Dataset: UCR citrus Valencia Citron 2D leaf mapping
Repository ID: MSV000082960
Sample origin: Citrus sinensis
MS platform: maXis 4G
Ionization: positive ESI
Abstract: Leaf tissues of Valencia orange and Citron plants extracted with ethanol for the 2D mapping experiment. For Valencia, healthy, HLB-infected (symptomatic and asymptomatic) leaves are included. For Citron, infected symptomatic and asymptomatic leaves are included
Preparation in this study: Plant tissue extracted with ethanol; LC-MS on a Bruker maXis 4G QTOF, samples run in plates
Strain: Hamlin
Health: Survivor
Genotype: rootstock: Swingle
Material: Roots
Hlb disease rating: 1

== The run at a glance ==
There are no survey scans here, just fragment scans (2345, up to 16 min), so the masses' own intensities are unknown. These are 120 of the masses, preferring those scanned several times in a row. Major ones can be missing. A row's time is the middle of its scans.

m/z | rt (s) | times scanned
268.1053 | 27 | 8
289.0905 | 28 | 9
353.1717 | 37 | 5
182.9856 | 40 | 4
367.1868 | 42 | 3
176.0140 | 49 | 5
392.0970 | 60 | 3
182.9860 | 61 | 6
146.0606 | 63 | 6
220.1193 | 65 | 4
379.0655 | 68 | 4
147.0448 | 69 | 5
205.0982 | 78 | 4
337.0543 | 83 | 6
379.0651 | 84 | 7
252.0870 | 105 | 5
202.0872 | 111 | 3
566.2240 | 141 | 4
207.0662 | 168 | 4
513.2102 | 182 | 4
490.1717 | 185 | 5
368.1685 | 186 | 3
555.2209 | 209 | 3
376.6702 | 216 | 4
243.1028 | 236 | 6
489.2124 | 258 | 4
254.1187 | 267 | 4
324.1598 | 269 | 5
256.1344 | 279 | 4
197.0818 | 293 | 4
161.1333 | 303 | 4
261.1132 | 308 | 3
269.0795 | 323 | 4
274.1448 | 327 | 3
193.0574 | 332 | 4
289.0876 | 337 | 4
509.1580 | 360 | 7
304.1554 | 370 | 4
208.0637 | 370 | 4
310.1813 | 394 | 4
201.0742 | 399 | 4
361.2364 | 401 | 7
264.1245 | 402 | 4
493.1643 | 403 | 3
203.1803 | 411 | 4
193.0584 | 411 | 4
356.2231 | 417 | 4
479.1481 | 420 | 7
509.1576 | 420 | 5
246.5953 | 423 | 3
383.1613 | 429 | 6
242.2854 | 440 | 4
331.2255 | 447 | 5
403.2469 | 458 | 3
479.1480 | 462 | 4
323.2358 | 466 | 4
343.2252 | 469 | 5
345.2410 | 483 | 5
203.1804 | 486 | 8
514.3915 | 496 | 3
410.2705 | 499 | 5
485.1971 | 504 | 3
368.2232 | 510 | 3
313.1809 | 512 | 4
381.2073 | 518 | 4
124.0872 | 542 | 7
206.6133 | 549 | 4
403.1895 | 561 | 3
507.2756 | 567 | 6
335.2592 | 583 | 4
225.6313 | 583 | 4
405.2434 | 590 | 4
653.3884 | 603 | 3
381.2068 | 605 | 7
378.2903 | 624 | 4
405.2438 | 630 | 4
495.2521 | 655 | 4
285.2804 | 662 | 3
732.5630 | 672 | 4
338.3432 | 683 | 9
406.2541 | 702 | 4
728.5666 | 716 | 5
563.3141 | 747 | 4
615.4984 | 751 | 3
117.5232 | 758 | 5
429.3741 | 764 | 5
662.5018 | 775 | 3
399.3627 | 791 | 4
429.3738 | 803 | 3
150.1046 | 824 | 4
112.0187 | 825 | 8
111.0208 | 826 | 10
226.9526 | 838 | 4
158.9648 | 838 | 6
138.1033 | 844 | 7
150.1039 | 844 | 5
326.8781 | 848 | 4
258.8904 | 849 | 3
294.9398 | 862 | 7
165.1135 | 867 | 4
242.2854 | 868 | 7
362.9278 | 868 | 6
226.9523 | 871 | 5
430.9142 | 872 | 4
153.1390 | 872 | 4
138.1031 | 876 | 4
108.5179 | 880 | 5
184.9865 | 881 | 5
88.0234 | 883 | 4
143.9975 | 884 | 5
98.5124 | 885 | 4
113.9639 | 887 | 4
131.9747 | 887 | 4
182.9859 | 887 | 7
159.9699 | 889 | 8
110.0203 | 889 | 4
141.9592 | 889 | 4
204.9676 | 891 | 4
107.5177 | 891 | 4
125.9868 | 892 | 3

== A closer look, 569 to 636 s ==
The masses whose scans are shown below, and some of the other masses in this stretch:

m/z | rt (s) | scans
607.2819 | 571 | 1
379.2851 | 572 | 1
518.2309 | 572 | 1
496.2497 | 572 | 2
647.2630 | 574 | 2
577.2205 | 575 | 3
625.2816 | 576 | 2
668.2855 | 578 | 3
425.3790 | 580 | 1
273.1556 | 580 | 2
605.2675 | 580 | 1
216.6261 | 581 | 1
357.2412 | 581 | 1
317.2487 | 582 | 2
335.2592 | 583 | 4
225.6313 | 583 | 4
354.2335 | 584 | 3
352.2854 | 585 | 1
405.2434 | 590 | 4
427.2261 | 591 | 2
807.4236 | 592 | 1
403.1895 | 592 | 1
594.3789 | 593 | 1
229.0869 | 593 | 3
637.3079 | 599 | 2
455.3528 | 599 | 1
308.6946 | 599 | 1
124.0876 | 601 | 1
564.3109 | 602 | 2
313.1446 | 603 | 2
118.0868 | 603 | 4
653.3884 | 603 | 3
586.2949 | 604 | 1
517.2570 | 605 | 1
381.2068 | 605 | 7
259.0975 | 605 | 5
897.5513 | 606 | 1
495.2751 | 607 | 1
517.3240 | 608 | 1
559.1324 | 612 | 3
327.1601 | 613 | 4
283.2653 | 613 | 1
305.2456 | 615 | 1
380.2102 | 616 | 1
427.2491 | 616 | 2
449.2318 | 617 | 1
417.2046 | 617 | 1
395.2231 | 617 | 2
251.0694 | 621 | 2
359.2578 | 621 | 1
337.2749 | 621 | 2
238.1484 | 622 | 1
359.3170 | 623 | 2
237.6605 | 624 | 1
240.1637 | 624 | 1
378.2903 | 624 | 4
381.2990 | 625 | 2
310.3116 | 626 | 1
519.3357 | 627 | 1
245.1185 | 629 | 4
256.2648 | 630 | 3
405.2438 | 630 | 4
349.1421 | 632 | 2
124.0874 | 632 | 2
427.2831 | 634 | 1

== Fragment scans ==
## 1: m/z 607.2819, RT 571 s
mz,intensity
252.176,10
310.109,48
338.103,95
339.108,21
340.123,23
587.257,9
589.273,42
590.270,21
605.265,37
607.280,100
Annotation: Ion formula probably C37H39N2O6+. (p = 0.74).
Peak formulas, by exact mass: 252.176 C18H22N+ | 310.109 C18H16NO4+ | 338.103 C19H16NO5+ | 589.273 C37H37N2O5+ loss of H2O | 607.280 precursor

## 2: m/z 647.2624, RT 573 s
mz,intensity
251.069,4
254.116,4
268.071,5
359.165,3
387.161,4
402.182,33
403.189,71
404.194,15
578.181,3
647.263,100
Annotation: Likely formula C38H40O8 ([M+Na]+, ion C38H40NaO8+). (p = 0.95). Likely class: Coumarins and derivatives.
Possible structures for C38H40O8 [M+Na]+ (probability): C=CC(C)(C)c1cc2c(OC3c4c(ccc5ccc(=O)oc45)OC(C)(C)C3O)c3c(c(C(C)(C)C=C)c2oc1=O)OC(C)(C)C=C3 (30%) | something else (70%)

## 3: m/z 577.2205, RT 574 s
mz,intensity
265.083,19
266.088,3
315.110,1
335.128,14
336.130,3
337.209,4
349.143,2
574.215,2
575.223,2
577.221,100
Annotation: Likely formula C34H34O7 ([M+Na]+, ion C34H34NaO7+). (p = 0.93).
Possible structures for C34H34O7 [M+Na]+ (probability): C=CC(C)(C)c1c2c3c(c4ccc(=O)oc14)OC(C)(C=Cc1c(OC)ccc4ccc(=O)oc14)CC3CC(C)(C)O2 (12%) | C=CC(C)(C)c1c2c3c(c4ccc(=O)oc14)OC(C)(C=Cc1cc4ccc(=O)oc4cc1OC)CC3CC(C)(C)O2 (in silico) (7%) | something else (81%)
Peak formulas, by exact mass: 265.083 C15H14NaO3+ | 577.221 precursor

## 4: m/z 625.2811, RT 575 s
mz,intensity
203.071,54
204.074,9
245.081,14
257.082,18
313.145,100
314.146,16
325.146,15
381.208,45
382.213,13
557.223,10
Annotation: Elutes with scan 2, and the two masses fit one molecule, C38H40O8, as [M+Na]+ there and [M+H]+ here. That would make the ion C38H41O8+.
Peak formulas, by exact mass: 203.071 C12H11O3+ | 245.081 C14H13O4+ | 257.082 C15H13O4+ | 313.145 C19H21O4+ | 325.146 C20H21O4+ | 381.208 C24H29O4+ | 557.223 C33H33O8+ loss of C5H8

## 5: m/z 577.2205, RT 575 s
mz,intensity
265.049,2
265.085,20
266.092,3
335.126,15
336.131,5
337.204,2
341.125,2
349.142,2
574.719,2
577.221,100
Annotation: Likely formula C34H34O7 ([M+Na]+, ion C34H34NaO7+). (p = 0.93).
Possible structures for C34H34O7 [M+Na]+ (probability): C=CC(C)(C)c1c2c3c(c4ccc(=O)oc14)OC(C)(C=Cc1c(OC)ccc4ccc(=O)oc14)CC3CC(C)(C)O2 (12%) | C=CC(C)(C)c1c2c3c(c4ccc(=O)oc14)OC(C)(C=Cc1cc4ccc(=O)oc4cc1OC)CC3CC(C)(C)O2 (in silico) (7%) | something else (81%)

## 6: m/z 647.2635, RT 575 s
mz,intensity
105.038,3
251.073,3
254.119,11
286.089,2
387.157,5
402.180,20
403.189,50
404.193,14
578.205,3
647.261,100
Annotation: Likely formula C38H40O8 ([M+Na]+, ion C38H40NaO8+). (p = 0.94). Likely class: Coumarins and derivatives.
Possible structures for C38H40O8 [M+Na]+ (probability): C=CC(C)(C)c1cc2c(OC3c4c(ccc5ccc(=O)oc45)OC(C)(C)C3O)c3c(c(C(C)(C)C=C)c2oc1=O)OC(C)(C)C=C3 (30%) | something else (70%)

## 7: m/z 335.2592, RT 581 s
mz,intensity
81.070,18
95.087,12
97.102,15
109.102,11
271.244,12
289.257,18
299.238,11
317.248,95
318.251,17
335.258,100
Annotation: The ion is C21H35O3+. (p = 0.99).
Peak formulas, by exact mass: 81.070 C6H9+ | 95.087 C7H11+ | 97.102 C7H13+ | 109.102 C8H13+ | 271.244 C20H31+ loss of CH2O2 + H2O | 299.238 C21H31O+ loss of 2 H2O | 317.248 C21H33O2+ loss of H2O | 335.258 precursor

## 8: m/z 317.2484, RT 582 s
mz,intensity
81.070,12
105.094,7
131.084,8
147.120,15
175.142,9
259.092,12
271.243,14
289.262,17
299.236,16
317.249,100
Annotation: Ion formula probably C21H33O2+.

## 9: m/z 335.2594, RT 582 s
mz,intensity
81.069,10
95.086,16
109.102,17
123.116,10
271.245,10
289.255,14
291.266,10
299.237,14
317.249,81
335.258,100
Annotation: The ion is C21H35O3+. (p = 0.99).
Peak formulas, by exact mass: 81.069 C6H9+ | 95.086 C7H11+ | 109.102 C8H13+ | 123.116 C9H15+ | 271.245 C20H31+ loss of CH2O2 + H2O | 289.255 C20H33O+ loss of CH2O2 | 299.237 C21H31O+ loss of 2 H2O | 317.249 C21H33O2+ loss of H2O | 335.258 precursor

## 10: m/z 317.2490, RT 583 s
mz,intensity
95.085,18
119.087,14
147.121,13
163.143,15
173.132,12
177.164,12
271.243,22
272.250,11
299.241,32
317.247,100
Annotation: The ion is C21H33O2+. (p = 0.98).
Peak formulas, by exact mass: 95.085 C7H11+ | 119.087 C9H11+ | 173.132 C13H17+ | 177.164 C13H21+ | 271.243 C20H31+ loss of CH2O2 | 299.241 C21H31O+ loss of H2O | 317.247 precursor

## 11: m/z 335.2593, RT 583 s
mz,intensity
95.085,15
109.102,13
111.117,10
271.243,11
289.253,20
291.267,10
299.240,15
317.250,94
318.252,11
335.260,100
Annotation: The ion is C21H35O3+. (p = 0.99).
Peak formulas, by exact mass: 95.085 C7H11+ | 109.102 C8H13+ | 111.117 C8H15+ | 271.243 C20H31+ loss of CH2O2 + H2O | 289.253 C20H33O+ loss of CH2O2 | 291.267 C20H35O+ loss of CO2 | 299.240 C21H31O+ loss of 2 H2O | 317.250 C21H33O2+ loss of H2O | 335.260 precursor

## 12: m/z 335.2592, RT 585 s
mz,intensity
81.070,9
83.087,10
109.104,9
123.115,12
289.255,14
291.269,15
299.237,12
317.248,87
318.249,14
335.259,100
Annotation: The ion is C21H35O3+. (p = 0.99).
Peak formulas, by exact mass: 81.070 C6H9+ | 83.087 C6H11+ | 289.255 C20H33O+ loss of CH2O2 | 291.269 C20H35O+ loss of CO2 | 299.237 C21H31O+ loss of 2 H2O | 317.248 C21H33O2+ loss of H2O | 335.259 precursor

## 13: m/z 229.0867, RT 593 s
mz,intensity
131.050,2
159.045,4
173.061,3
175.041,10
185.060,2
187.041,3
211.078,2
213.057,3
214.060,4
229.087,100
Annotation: Likely formula C14H12O3 ([M+H]+, ion C14H13O3+). (p = 0.96).
Possible structures for C14H12O3 [M+H]+ (probability): Seselin, CC1(C)C=Cc2c(ccc3ccc(=O)oc23)O1 (19%) | Xanthyletin, CC1(C)C=Cc2cc3ccc(=O)oc3cc2O1 (11%) | something else (70%)
Peak formulas, by exact mass: 131.050 C9H7O+ loss of C5H6O2 | 159.045 C10H7O2+ loss of C4H6O | 173.061 C11H9O2+ loss of C3H4O | 175.041 C10H7O3+ loss of C4H6 | 185.060 C12H9O2+ loss of C2H4O | 187.041 C11H7O3+ loss of C3H6 | 211.078 C14H11O2+ loss of H2O | 213.057 C13H9O3+ loss of CH4 | 229.087 precursor

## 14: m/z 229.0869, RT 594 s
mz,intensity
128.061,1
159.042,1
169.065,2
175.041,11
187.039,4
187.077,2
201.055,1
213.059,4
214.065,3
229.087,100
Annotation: Likely formula C14H12O3 ([M+H]+, ion C14H13O3+). (p = 0.95).
Possible structures for C14H12O3 [M+H]+ (probability): Seselin, CC1(C)C=Cc2c(ccc3ccc(=O)oc23)O1 (19%) | Xanthyletin, CC1(C)C=Cc2cc3ccc(=O)oc3cc2O1 (11%) | something else (70%)
Peak formulas, by exact mass: 169.065 C12H9O+ loss of C2H4O2 | 175.041 C10H7O3+ loss of C4H6 | 187.039 C11H7O3+ loss of C3H6 | 187.077 C12H11O2+ loss of C2H2O | 201.055 C12H9O3+ loss of C2H4 | 229.087 precursor

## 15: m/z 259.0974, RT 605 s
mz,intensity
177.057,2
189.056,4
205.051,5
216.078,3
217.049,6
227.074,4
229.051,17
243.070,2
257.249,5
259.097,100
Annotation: The ion is C15H15O4+. (p = 1.00).
Peak formulas, by exact mass: 177.057 C10H9O3+ loss of C5H6O | 189.056 C11H9O3+ loss of C4H6O | 205.051 C11H9O4+ loss of C4H6 | 217.049 C12H9O4+ loss of C3H6 | 229.051 C13H9O4+ loss of C2H6 | 259.097 precursor

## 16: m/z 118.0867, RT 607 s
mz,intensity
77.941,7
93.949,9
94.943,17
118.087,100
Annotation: The ion is C5H12NO2+.

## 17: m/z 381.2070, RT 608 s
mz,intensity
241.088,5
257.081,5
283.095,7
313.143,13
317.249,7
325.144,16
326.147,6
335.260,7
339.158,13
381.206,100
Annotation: [M+H]+ of C24H28O4; best candidate, uncertain: Clausarin, C=CC(C)(C)c1cc2c(O)c3c(c(C(C)(C)C=C)c2oc1=O)OC(C)(C)C=C3. (p = 0.52).
Possible structures for C24H28O4 [M+H]+ (probability): Clausarin, C=CC(C)(C)c1cc2c(O)c3c(c(C(C)(C)C=C)c2oc1=O)OC(C)(C)C=C3 (52%) | CC(C)=CCc1cc2c(O)c3c(c(CC=C(C)C)c2oc1=O)OC(C)(C)C=C3 (5%) | Kinocoumarin, C=CC(C)(C)C1=Cc2c(c(C(C)(C)C=C)c3oc(=O)ccc3c2O)OC1(C)C (4%) | C=CC(C)(C)c1cc2c3c(c4c(c2oc1=O)C(C)(C)C(C)O4)C=CC(C)(C)O3 (4%) | something else (35%)
Peak formulas, by exact mass: 241.088 C15H13O3+ | 257.081 C15H13O4+ | 283.095 C17H15O4+ loss of C7H14 | 313.143 C19H21O4+ loss of C5H8 | 325.144 C20H21O4+ loss of C4H8 | 339.158 C21H23O4+ loss of C3H6 | 381.206 precursor

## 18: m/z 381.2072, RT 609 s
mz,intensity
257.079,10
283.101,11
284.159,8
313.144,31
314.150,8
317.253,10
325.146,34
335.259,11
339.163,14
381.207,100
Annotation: Tentatively Clausarin, C=CC(C)(C)c1cc2c(O)c3c(c(C(C)(C)C=C)c2oc1=O)OC(C)(C)C=C3 or a related isomer (C24H28O4, [M+H]+).

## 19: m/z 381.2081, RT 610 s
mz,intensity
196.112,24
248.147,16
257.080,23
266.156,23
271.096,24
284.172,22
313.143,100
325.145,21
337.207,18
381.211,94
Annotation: Likely formula C24H28O4 ([M+H]+, ion C24H29O4+). This scan alone may not settle the call. (p = 0.86).
Peak formulas, by exact mass: 257.080 C15H13O4+ | 271.096 C16H15O4+ | 313.143 C19H21O4+ loss of C5H8 | 325.145 C20H21O4+ loss of C4H8 | 381.211 precursor

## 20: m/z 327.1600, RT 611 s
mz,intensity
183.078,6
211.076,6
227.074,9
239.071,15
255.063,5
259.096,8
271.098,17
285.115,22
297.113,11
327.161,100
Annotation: Likely formula C20H22O4 ([M+H]+, ion C20H23O4+). (p = 0.73).
Possible structures for C20H22O4 [M+H]+ (probability): C=CCc1cc(OC)c(O)c(-c2cc(CC=C)c(O)c(OC)c2)c1 (19%) | Dentatin, C=CC(C)(C)c1c2c(c(OC)c3ccc(=O)oc13)C=CC(C)(C)O2 (19%) | C=CCc1cc(O)c(O)c(-c2cc(CC=C)cc(OC)c2OC)c1 (5%) | something else (57%)
Peak formulas, by exact mass: 211.076 C14H11O2+ | 239.071 C15H11O3+ loss of C5H12O | 259.096 C15H15O4+ loss of C5H8 | 271.098 C16H15O4+ loss of C4H8 | 285.115 C17H17O4+ loss of C3H6 | 297.113 C18H17O4+ loss of C2H6 | 327.161 precursor

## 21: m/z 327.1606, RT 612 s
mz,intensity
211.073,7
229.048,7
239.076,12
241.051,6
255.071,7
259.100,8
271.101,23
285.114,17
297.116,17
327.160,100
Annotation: Ion formula probably C20H23O4+.

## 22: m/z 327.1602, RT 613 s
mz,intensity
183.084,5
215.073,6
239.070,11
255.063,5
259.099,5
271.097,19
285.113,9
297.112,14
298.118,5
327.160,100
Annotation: The ion is C20H23O4+. This scan alone may not settle the call. (p = 0.95).
Possible structures for C20H22O4 [M+H]+ (probability): Dentatin, C=CC(C)(C)c1c2c(c(OC)c3ccc(=O)oc13)C=CC(C)(C)O2 (28%) | C=CCc1cc(O)c(O)c(-c2cc(CC=C)cc(OC)c2OC)c1 (7%) | something else (65%)
Peak formulas, by exact mass: 239.070 C15H11O3+ loss of C5H12O | 259.099 C15H15O4+ loss of C5H8 | 271.097 C16H15O4+ loss of C4H8 | 285.113 C17H17O4+ loss of C3H6 | 297.112 C18H17O4+ loss of C2H6 | 327.160 precursor

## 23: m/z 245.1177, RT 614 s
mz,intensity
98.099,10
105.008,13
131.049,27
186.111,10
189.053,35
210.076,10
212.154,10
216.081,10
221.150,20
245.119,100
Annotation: The ion is C15H17O3+.

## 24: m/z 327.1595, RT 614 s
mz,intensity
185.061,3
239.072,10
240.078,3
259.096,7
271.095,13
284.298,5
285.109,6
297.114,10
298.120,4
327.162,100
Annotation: Likely formula C20H22O4 ([M+H]+, ion C20H23O4+). (p = 0.93).
Possible structures for C20H22O4 [M+H]+ (probability): Dentatin, C=CC(C)(C)c1c2c(c(OC)c3ccc(=O)oc13)C=CC(C)(C)O2 (14%) | C=CC(C)(C)c1c(OC)c2c(c3ccc(=O)oc13)OC(C)(C)C=C2 (14%) | something else (72%)
Peak formulas, by exact mass: 185.061 C12H9O2+ | 239.072 C15H11O3+ loss of C5H12O | 259.096 C15H15O4+ loss of C5H8 | 271.095 C16H15O4+ loss of C4H8 | 297.114 C18H17O4+ loss of C2H6 | 327.162 precursor

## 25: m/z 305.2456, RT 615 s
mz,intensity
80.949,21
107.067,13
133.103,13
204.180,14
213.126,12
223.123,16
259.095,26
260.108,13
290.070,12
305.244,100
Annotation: Ion formula probably C18H34NaO2+. Another ion of the same compound would help confirm this. Some main peaks are unassigned, so the spectrum may be mixed.

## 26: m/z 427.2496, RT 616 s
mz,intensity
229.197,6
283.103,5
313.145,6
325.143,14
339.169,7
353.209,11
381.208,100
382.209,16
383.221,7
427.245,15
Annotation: Likely formula C26H34O5 ([M+H]+, ion C26H35O5+). This scan alone may not settle the call. (p = 0.72).
Peak formulas, by exact mass: 229.197 C17H25+ | 313.145 C19H21O4+ | 325.143 C20H21O4+ | 381.208 C24H29O4+ loss of C2H6O | 383.221 C24H31O4+ loss of C2H4O | 427.245 precursor

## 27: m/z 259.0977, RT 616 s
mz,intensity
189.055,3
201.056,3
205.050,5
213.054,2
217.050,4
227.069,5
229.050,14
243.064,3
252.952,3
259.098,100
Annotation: The ion is C15H15O4+. This scan alone may not settle the call. (p = 0.97).
Possible structures for C15H14O4 [M+H]+ (probability): Ptaeroxylin, CC1=CCc2c(cc3oc(C)cc(=O)c3c2O)OC1 (13%) | 5-hydroxy-2,2,8-trimethylpyrano[2,3-f]chromen-10-one, Cc1cc(=O)c2c3c(c(O)cc2o1)C=CC(C)(C)O3 (3%) | something else (84%)
Peak formulas, by exact mass: 189.055 C11H9O3+ loss of C4H6O | 201.056 C12H9O3+ loss of C3H6O | 205.050 C11H9O4+ loss of C4H6 | 213.054 C13H9O3+ loss of C2H6O | 217.050 C12H9O4+ loss of C3H6 | 229.050 C13H9O4+ loss of C2H6 | 259.098 precursor

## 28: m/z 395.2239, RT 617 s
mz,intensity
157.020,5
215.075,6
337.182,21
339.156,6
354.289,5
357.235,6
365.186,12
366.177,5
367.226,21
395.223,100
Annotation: Ion formula probably C25H31O4+. This scan alone may not settle the call.

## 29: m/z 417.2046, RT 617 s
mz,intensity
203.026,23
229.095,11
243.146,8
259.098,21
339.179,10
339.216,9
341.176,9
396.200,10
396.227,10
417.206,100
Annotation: Ion formula probably C25H30NaO4+. Another ion of the same compound would help confirm this.

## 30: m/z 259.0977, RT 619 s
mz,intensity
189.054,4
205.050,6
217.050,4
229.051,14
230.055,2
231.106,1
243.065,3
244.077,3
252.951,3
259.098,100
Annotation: Ion formula probably C15H15O4+. (p = 0.89).
Peak formulas, by exact mass: 189.054 C11H9O3+ loss of C4H6O | 205.050 C11H9O4+ loss of C4H6 | 217.050 C12H9O4+ loss of C3H6 | 229.051 C13H9O4+ loss of C2H6 | 243.065 C14H11O4+ loss of CH4 | 259.098 precursor

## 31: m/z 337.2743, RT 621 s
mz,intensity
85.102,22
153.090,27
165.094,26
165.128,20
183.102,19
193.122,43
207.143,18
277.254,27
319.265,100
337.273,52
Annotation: The ion is C21H37O3+. (p = 0.94).
Peak formulas, by exact mass: 85.102 C6H13+ | 165.128 C11H17O+ | 183.102 C10H15O3+ | 193.122 C12H17O2+ | 277.254 C19H33O+ loss of C2H4O2 | 319.265 C21H35O2+ loss of H2O | 337.273 precursor

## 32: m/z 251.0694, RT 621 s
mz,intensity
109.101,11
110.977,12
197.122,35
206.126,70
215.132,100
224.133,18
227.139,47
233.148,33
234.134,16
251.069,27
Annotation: Ion formula probably C14H12NaO3+. Another ion of the same compound would help confirm this. Some main peaks are unassigned, so the spectrum may be mixed.

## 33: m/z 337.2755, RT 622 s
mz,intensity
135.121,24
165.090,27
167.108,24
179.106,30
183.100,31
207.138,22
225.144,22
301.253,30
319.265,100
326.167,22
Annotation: Ion formula probably C21H37O3+. (p = 0.87).
Possible structures (probability): CCCCCC(C)(O)CCC1CCC(=O)C1CCCCCCC(=O)O as [M+H-H2O]+ (7%) | 11-(3,4-dimethyl-5-butylfuran-2-yl)-undecanoic acid, CCCCc1oc(CCCCCCCCCCC(=O)O)c(C)c1C as [M+H]+ (3%) | something else (90%)
Peak formulas, by exact mass: 165.090 C10H13O2+ | 167.108 C10H15O2+ | 179.106 C11H15O2+ | 207.138 C13H19O2+ | 301.253 C21H33O+ loss of 2 H2O | 319.265 C21H35O2+ loss of H2O

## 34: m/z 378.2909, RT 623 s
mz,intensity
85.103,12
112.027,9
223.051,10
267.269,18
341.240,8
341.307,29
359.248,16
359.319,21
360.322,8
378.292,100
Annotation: Low-mass fragments fit 85.103 C6H13+.

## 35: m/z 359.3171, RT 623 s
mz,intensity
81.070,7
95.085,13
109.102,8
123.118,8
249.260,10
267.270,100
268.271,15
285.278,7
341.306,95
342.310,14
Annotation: The ion is C21H43O4+. (p = 1.00).
Peak formulas, by exact mass: 81.070 C6H9+ | 95.085 C7H11+ | 109.102 C8H13+ | 123.118 C9H15+ | 249.260 C18H33+ | 267.270 C18H35O+ loss of C3H8O3 | 285.278 C18H37O2+ loss of C3H6O2 | 341.306 C21H41O3+ loss of H2O

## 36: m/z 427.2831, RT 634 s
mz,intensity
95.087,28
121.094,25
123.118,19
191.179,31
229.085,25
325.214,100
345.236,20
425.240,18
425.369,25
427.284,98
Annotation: Low-mass fragments fit 123.118 C9H15+, 95.087 C7H11+.

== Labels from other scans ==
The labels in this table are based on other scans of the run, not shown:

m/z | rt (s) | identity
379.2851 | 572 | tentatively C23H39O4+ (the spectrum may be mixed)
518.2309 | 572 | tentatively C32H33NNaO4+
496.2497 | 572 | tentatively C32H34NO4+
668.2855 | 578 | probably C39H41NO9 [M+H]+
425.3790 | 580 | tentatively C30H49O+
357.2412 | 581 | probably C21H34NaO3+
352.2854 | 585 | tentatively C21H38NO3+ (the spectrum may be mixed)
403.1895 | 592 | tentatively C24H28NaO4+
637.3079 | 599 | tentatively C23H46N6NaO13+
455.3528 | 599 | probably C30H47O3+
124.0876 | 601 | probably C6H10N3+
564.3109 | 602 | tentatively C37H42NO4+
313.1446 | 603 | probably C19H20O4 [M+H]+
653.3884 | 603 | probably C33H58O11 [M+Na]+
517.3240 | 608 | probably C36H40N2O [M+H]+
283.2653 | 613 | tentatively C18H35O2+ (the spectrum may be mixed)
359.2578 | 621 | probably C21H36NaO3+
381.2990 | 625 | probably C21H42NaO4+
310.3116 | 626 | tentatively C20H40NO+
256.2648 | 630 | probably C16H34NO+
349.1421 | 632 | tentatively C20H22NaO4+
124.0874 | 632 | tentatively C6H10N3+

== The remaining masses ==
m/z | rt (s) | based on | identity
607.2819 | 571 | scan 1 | tentatively C37H39N2O6+
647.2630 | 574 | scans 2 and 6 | probably C38H40O8 [M+Na]+
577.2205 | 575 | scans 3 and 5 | probably C34H34O7 [M+Na]+
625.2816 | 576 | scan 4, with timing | probably [M+H]+ of the molecule that gives 647.2630 (C38H40O8)
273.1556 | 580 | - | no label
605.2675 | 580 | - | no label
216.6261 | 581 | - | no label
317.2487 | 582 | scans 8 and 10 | tentatively C21H33O2+
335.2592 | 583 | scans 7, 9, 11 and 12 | C21H35O3+
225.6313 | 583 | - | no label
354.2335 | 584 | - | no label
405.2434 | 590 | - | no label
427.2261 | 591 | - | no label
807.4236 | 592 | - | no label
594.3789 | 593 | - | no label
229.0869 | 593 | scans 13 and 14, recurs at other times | probably C14H12O3 [M+H]+ (perhaps background, or a peak's tail)
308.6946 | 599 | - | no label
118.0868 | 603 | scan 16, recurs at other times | probably C5H12NO2+ (perhaps background, or a peak's tail)
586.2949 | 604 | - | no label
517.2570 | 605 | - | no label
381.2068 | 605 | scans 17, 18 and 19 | tentatively Clausarin, C24H28O4 [M+H]+
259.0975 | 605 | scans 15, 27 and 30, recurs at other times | C15H15O4+ (perhaps background, or a peak's tail)
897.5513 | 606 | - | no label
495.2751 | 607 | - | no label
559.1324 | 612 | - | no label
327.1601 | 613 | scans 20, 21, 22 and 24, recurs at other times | probably C20H22O4 [M+H]+ (perhaps background, or a peak's tail)
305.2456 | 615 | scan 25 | tentatively C18H34NaO2+ (the spectrum may be mixed)
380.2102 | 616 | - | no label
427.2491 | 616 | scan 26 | probably C26H34O5 [M+H]+
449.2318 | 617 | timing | probably [M+Na]+ of the molecule that gives 427.2491 (C26H34O5)
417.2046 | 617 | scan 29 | tentatively C25H30NaO4+
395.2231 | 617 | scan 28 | tentatively C25H31O4+
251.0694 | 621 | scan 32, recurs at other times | tentatively C14H12NaO3+ (the spectrum may be mixed) (perhaps background, or a peak's tail)
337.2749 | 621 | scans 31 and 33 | C21H37O3+
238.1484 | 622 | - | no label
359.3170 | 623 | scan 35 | C21H43O4+
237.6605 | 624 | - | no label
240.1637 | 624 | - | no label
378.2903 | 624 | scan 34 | no label
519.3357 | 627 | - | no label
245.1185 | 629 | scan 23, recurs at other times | probably C15H17O3+ (perhaps background, or a peak's tail)
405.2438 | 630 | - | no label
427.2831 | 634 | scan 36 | no label

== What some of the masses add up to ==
- At 574 s, 2 masses probably come from one molecule, C38H40O8: 647.2630 [M+Na]+ and 625.2816 [M+H]+.
- At 616 s, 2 masses probably come from one molecule, C26H34O5: 427.2491 [M+H]+ and 449.2318 [M+Na]+.